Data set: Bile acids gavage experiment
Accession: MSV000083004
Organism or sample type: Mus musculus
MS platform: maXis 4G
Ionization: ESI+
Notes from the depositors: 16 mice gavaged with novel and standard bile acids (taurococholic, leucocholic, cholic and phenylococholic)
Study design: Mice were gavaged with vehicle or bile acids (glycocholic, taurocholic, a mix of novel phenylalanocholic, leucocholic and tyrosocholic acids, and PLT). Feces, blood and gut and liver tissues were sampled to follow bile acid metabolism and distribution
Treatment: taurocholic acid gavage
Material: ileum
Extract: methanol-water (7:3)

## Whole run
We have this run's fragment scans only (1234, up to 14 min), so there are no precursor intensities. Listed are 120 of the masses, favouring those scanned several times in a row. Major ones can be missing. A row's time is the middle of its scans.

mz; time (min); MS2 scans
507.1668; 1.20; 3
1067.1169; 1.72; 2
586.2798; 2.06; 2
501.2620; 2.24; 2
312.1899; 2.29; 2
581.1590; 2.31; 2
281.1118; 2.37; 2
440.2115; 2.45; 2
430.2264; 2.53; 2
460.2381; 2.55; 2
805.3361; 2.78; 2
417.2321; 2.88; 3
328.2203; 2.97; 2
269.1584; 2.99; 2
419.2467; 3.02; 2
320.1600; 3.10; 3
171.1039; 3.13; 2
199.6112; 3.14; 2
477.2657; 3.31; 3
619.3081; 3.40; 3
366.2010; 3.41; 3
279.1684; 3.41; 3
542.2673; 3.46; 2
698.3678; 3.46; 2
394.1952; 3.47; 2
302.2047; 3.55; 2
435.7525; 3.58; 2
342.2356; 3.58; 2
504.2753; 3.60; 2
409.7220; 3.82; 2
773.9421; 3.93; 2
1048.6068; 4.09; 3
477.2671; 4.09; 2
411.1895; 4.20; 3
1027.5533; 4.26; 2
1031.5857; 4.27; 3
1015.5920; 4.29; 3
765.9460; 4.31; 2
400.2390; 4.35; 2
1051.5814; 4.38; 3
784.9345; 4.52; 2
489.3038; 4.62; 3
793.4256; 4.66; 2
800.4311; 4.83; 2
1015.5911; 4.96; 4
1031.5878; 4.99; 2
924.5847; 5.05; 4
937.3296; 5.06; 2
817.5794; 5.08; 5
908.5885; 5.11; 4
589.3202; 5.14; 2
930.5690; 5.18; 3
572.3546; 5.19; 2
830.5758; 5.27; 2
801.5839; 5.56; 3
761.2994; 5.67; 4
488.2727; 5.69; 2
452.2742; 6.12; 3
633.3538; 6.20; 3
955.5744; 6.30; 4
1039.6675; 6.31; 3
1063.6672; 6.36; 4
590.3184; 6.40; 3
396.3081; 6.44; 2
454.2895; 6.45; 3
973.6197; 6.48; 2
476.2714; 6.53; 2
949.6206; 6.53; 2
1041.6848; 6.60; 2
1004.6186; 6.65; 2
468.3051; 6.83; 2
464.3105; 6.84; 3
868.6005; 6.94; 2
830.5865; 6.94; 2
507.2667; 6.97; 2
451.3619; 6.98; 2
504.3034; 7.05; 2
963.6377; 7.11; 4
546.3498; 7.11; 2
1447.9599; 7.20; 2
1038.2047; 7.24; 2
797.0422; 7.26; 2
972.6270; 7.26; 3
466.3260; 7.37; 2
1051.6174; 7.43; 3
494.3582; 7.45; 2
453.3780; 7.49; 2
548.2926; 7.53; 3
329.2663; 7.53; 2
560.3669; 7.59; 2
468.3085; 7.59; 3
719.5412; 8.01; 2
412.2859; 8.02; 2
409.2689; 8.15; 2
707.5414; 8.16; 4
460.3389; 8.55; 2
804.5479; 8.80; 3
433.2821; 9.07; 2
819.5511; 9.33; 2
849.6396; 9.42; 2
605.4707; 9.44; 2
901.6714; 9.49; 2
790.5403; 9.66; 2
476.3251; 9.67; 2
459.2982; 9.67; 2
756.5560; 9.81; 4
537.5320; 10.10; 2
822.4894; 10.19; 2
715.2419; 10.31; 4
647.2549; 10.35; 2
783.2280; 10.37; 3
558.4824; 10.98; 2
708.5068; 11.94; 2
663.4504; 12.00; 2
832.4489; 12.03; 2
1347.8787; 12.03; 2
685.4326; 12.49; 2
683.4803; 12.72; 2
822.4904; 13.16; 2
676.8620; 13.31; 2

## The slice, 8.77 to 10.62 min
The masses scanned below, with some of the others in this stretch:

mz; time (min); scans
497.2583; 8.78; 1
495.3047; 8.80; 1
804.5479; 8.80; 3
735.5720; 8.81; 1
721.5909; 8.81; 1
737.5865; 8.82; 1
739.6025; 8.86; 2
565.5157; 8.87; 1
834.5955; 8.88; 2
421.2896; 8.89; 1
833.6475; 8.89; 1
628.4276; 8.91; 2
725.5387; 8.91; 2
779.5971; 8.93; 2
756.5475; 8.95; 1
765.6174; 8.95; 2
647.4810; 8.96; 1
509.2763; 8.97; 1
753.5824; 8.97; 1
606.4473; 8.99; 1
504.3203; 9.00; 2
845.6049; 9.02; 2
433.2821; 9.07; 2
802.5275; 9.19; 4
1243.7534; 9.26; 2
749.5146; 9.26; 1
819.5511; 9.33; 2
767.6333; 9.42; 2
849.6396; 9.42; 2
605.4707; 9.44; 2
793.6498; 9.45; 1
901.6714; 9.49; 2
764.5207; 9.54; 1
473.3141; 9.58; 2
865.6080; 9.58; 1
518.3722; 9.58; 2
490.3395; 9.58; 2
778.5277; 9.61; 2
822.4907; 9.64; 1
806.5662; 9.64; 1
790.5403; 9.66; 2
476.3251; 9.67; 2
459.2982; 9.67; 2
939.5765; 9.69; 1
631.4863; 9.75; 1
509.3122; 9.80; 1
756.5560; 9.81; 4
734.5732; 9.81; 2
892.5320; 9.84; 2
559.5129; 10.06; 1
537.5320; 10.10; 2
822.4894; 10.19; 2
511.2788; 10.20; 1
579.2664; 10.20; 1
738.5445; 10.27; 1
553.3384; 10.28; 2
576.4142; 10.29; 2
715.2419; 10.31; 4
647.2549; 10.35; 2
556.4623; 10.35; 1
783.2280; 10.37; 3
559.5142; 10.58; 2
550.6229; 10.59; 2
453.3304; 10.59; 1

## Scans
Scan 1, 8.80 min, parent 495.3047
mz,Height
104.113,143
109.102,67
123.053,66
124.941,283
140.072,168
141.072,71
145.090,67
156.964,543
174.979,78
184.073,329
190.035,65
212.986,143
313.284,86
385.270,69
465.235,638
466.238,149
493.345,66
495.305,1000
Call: Fragments with one fitting formula: 140.072 C7H10NO2+, 109.102 C8H13+. No formula scored well. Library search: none.

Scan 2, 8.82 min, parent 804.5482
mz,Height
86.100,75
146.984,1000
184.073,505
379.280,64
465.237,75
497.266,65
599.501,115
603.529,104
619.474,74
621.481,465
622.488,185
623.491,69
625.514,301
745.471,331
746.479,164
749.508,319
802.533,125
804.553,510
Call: Composition C46H79NO8P+; not identified further. This scan alone may not settle the call.

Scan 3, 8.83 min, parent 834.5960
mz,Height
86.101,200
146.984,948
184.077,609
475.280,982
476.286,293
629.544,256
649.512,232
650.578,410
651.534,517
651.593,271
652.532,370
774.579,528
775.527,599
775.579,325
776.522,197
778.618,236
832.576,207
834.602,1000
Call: Ion formula probably C48H85NO8P+. Class: Glycerophospholipids.
Peak formulas, by exact mass: 146.984 C4H4O4P+; 184.077 C12H10NO+; 651.534 C36H76O7P+; 651.593 C41H79O5+; 774.579 C46H81NO6P+ (loss of C2H4O2); 775.527 C45H76O8P+ (loss of C3H9N); 776.522 C44H75NO8P+ (loss of C4H10); 834.602 precursor

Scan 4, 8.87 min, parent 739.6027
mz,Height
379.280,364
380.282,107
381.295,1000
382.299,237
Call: Composition C42H84NaO8+; not identified further. This scan alone may not settle the call.

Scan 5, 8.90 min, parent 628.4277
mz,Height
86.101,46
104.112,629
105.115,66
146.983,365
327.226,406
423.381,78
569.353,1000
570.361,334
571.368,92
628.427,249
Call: Composition C32H64NNaO7P+; not identified further.

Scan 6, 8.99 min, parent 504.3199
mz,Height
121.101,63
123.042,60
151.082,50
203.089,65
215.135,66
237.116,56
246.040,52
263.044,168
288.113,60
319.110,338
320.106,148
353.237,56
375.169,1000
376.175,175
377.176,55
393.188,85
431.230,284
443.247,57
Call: Ion formula probably C29H47NO4P+. This scan alone may not settle the call.

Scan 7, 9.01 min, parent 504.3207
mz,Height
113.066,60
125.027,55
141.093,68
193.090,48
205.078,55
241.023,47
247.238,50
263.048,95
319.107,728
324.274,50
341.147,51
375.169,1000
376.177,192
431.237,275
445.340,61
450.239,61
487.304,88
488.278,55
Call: Ion formula probably C31H42N3O3+. This scan alone may not settle the call.

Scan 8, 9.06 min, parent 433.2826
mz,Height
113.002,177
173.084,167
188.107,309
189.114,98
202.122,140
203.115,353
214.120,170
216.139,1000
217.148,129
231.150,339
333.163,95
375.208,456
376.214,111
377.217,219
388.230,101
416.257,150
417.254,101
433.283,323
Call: Likely CCOc1ccc2c(c1)C(C)=CC(C)(C)N2c1cc(OCC)cc2c1NC(C)(C)C=C2C (C28H36N2O2, [M+H]+). Class: Quinolines and derivatives. This scan alone may not settle the call.
Peak formulas, by exact mass: 173.084 C11H11NO+•; 216.139 C14H18NO+; 217.148 C14H19NO+•; 231.150 C14H19N2O+; 375.208 C24H27N2O2+ (loss of C4H10); 388.230 C26H30NO2+ (loss of C2H7N); 417.254 C27H33N2O2+ (loss of CH4); 433.283 precursor
Candidates for C28H36N2O2 [M+H]+, with the chance of each: 0.75 CCOc1ccc2c(c1)C(C)=CC(C)(C)N2c1cc(OCC)cc2c1NC(C)(C)C=C2C; 0.25 other

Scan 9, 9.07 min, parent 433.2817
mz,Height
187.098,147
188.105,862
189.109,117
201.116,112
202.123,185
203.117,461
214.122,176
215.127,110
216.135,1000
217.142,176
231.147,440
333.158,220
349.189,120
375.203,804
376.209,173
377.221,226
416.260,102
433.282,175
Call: Composition C28H37N2O2+; not identified further. This scan alone may not settle the call.

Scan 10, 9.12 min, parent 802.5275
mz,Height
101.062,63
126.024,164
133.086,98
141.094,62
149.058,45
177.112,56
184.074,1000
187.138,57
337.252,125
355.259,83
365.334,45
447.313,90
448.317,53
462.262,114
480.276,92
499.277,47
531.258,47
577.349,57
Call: Ion formula probably C44H78NNaO8P+. This ion alone may not settle the call.
Peak formulas, by exact mass: 149.058 C7H10NaO2+; 447.313 C27H43O5+; 448.317 C21H48NNaO5P+

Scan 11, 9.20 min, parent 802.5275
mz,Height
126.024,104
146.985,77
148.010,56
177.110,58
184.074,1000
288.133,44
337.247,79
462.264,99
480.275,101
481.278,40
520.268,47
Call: Ion formula probably C44H78NNaO8P+. This ion alone may not settle the call.
Peak formulas, by exact mass: 146.985 C4H4O4P+; 462.264 C22H41NO7P+

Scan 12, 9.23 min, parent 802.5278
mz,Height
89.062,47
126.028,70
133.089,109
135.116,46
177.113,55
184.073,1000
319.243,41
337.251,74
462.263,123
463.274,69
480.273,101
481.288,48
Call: Ion formula probably C44H78NNaO8P+. Class: Glycerophospholipids. This ion alone may not settle the call.
Peak formulas, by exact mass: 319.243 C24H31+; 481.288 C28H43NaO3P+

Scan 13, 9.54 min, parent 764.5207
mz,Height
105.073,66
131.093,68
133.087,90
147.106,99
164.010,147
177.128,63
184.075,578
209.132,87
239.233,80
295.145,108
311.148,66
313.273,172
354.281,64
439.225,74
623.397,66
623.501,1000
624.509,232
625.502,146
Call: Ion formula probably C43H75NO8P+. This scan alone may not settle the call.

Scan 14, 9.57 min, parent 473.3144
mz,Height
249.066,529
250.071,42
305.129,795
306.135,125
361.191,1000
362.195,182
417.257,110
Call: Ion formula probably C29H46O3P+. This ion alone may not settle the call.

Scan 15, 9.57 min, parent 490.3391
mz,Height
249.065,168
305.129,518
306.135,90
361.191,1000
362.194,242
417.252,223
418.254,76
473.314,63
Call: Ion formula probably C29H49NO3P+. This scan alone may not settle the call.

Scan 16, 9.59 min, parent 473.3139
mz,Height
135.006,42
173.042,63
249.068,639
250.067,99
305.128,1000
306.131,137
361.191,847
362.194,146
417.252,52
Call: Ion formula probably C29H46O3P+. This ion alone may not settle the call.

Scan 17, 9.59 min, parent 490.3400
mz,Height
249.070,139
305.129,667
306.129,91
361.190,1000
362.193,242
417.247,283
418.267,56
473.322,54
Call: Ion formula probably C29H49NO3P+. This scan alone may not settle the call.

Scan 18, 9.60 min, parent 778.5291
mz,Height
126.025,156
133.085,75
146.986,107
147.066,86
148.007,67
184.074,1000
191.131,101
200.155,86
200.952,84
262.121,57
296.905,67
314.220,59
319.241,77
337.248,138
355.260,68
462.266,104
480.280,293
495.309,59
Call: C44H77NO8P+; most likely C44H76NO8P as [M+H]+. No structure assigned. This scan alone may not settle the call.
Peak formulas, by exact mass: 147.066 C6H11O4+; 184.074 C5H15NO4P+; 191.131 C12H17NO+•; 262.121 C11H21NO4P+; 319.241 C17H36O3P+; 495.309 C24H48O8P+

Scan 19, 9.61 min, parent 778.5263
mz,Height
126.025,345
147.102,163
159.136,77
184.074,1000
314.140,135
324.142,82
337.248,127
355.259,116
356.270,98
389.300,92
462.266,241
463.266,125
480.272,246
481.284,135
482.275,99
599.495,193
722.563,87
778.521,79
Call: Ion formula probably C42H78NNaO8P+. This ion alone may not settle the call.
Peak formulas, by exact mass: 147.102 C7H15O3+; 314.140 C18H20NO4+

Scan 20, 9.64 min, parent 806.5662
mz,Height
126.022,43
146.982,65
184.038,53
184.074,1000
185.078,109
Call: C46H81NO8P+; most likely C46H80NO8P as [M+H]+. No structure assigned. Class: Glycerophospholipids.
Peak formulas, by exact mass: 184.038 C4H11NO5P+; 184.074 C5H15NO4P+

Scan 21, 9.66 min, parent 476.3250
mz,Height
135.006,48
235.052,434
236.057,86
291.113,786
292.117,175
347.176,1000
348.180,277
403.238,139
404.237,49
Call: C30H42N3O2+; most likely C30H41N3O2 as [M+H]+. No structure assigned. This scan alone may not settle the call.
Peak formulas, by exact mass: 291.113 C18H15N2O2+; 347.176 C22H23N2O2+; 403.238 C26H31N2O2+ (loss of C4H11N)
Candidates for C30H38N2O2 [M+NH4]+, with the chance of each: 0.12 Elacestrant, CCNCCc1ccc(CN(CC)c2cc(OC)ccc2C2CCc3cc(O)ccc3C2)cc1; 0.88 other

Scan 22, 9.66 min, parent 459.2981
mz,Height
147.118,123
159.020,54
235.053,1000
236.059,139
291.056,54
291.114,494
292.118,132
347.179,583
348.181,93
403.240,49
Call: Elutes with scan 21, and together they fit one molecule, C30H41N3O2, as [M+H]+ there and [M+H-NH3]+ here. Going by this scan only: C28H44O3P+; most likely C28H43O3P as [M+H]+. No structure assigned. Class: Benzene and substituted derivatives.
Peak formulas, by exact mass: 147.118 C11H15+; 235.053 C12H12O3P+; 291.114 C16H20O3P+; 347.179 C20H28O3P+; 403.240 C24H36O3P+ (loss of C4H8)
Candidates for C28H43O3P [M+H]+, with the chance of each: 0.49 bis(2,4-ditert-butylphenyl) hydrogen phosphite, CC(C)(C)c1ccc(OP(O)Oc2ccc(C(C)(C)C)cc2C(C)(C)C)c(C(C)(C)C)c1; 0.03 bis(3,5-ditert-butylphenyl) hydrogen phosphite, CC(C)(C)c1cc(OP(O)Oc2cc(C(C)(C)C)cc(C(C)(C)C)c2)cc(C(C)(C)C)c1; 0.03 bis(3,4-ditert-butylphenyl) hydrogen phosphite, CC(C)(C)c1ccc(OP(O)Oc2ccc(C(C)(C)C)c(C(C)(C)C)c2)cc1C(C)(C)C; 0.45 other

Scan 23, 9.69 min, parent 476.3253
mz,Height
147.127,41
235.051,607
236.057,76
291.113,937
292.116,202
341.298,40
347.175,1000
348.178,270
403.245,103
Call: Composition C28H47NO3P+; not identified further. This scan alone may not settle the call.

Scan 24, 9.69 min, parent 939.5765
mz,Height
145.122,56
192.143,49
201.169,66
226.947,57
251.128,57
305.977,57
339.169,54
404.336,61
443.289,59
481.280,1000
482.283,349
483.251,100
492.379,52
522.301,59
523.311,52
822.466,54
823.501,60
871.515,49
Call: Ion formula probably C56H86NaO6P2+. This ion alone may not settle the call.
Peak formulas, by exact mass: 145.122 C8H17O2+; 823.501 C50H74NaO4P2+

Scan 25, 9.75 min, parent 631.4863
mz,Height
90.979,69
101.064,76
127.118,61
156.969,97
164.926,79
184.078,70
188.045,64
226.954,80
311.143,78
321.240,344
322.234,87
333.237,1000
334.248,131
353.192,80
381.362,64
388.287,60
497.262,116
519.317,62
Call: Ion formula probably C37H68NaO6+.

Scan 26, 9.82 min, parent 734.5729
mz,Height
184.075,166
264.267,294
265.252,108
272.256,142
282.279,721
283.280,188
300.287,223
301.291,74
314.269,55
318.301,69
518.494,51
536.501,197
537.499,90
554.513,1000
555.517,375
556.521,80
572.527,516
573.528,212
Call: Composition C40H80NO10+; not identified further. This scan alone may not settle the call.

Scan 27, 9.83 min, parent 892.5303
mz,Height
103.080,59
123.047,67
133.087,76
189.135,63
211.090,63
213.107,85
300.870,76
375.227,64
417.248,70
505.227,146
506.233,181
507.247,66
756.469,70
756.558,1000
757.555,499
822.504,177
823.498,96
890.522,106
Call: Fragments with one fitting formula: 133.087 C6H13O3+. No formula scored well. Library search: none.

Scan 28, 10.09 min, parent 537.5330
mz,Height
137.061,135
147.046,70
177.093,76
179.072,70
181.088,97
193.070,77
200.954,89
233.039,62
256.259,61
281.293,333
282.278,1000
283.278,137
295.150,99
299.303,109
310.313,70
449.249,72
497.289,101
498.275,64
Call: Composition C34H69N2O2+; not identified further. This scan alone may not settle the call.

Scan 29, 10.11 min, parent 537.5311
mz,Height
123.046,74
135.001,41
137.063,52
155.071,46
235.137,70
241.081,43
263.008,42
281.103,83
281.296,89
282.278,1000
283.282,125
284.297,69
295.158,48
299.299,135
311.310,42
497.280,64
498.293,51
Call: Composition C34H69N2O2+; not identified further. This scan alone may not settle the call.

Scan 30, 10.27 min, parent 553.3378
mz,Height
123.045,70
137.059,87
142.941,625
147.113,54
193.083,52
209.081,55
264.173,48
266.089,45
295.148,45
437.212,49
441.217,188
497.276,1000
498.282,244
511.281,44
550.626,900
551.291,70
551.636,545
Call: Fragments with one fitting formula: 147.113 C6H15N2O2+, 123.045 C7H7O2+. No formula scored well. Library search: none.

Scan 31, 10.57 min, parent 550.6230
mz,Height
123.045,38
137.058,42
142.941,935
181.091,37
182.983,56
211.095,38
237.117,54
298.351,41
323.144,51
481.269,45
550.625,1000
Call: Likely inorganic or metal-containing ion.

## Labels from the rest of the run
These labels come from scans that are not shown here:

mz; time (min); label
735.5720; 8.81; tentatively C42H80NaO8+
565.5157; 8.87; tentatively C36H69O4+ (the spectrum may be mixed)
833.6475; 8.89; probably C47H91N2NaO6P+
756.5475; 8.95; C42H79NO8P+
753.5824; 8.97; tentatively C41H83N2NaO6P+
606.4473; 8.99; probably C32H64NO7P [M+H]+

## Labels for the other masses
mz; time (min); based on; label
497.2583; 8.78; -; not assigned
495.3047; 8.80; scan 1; not assigned
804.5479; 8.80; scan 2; probably C46H79NO8P+
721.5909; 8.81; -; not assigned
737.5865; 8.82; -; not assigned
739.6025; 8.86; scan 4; probably C42H84NaO8+
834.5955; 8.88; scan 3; tentatively C48H85NO8P+
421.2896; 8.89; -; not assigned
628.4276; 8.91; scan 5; probably C32H64NNaO7P+
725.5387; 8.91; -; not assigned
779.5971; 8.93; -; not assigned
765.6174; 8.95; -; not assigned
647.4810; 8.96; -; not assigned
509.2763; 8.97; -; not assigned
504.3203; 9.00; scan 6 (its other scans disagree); tentatively C29H47NO4P+
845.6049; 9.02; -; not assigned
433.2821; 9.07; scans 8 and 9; likely CCOc1ccc2c(c1)C(C)=CC(C)(C)N2c1cc(OCC)cc2c1NC(C)(C)C=C2C, C28H36N2O2 [M+H]+, usually a lab contaminant
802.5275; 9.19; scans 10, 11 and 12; tentatively C44H78NNaO8P+
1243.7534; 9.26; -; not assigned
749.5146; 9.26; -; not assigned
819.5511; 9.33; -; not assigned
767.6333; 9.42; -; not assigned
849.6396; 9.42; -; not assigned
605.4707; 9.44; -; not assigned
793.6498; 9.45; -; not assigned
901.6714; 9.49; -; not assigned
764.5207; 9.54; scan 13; tentatively C43H75NO8P+
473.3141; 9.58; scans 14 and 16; tentatively C29H46O3P+
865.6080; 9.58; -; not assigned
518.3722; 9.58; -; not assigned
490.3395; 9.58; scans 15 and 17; tentatively C29H49NO3P+
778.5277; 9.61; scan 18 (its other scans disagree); probably C44H76NO8P [M+H]+
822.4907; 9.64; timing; probably [M+2Na-H]+ of the molecule that gives 778.5277 (C44H76NO8P)
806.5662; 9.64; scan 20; probably C46H80NO8P [M+H]+
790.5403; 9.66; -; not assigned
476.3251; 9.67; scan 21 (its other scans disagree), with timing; probably C30H41N3O2 [M+H]+, though it may just be [M+NH4]+ of the molecule that gives 459.2982 (C28H43O3P)
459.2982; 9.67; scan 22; probably C28H43O3P [M+H]+
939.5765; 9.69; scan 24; tentatively C56H86NaO6P2+
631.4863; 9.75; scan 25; tentatively C37H68NaO6+
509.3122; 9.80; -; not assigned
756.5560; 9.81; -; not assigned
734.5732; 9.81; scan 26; probably C40H80NO10+
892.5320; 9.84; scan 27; not assigned
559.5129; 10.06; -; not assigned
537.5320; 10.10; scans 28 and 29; probably C34H69N2O2+
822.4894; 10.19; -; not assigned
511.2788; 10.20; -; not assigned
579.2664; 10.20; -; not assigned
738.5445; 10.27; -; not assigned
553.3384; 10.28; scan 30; not assigned
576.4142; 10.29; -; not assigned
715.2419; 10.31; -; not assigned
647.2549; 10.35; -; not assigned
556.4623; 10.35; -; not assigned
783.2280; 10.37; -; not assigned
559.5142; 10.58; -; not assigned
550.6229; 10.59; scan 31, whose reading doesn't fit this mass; not assigned
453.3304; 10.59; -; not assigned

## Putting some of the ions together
- At 9.61 min, 2 masses probably come from one molecule, C44H76NO8P: 778.5277 [M+H]+ and 822.4907 [M+2Na-H]+.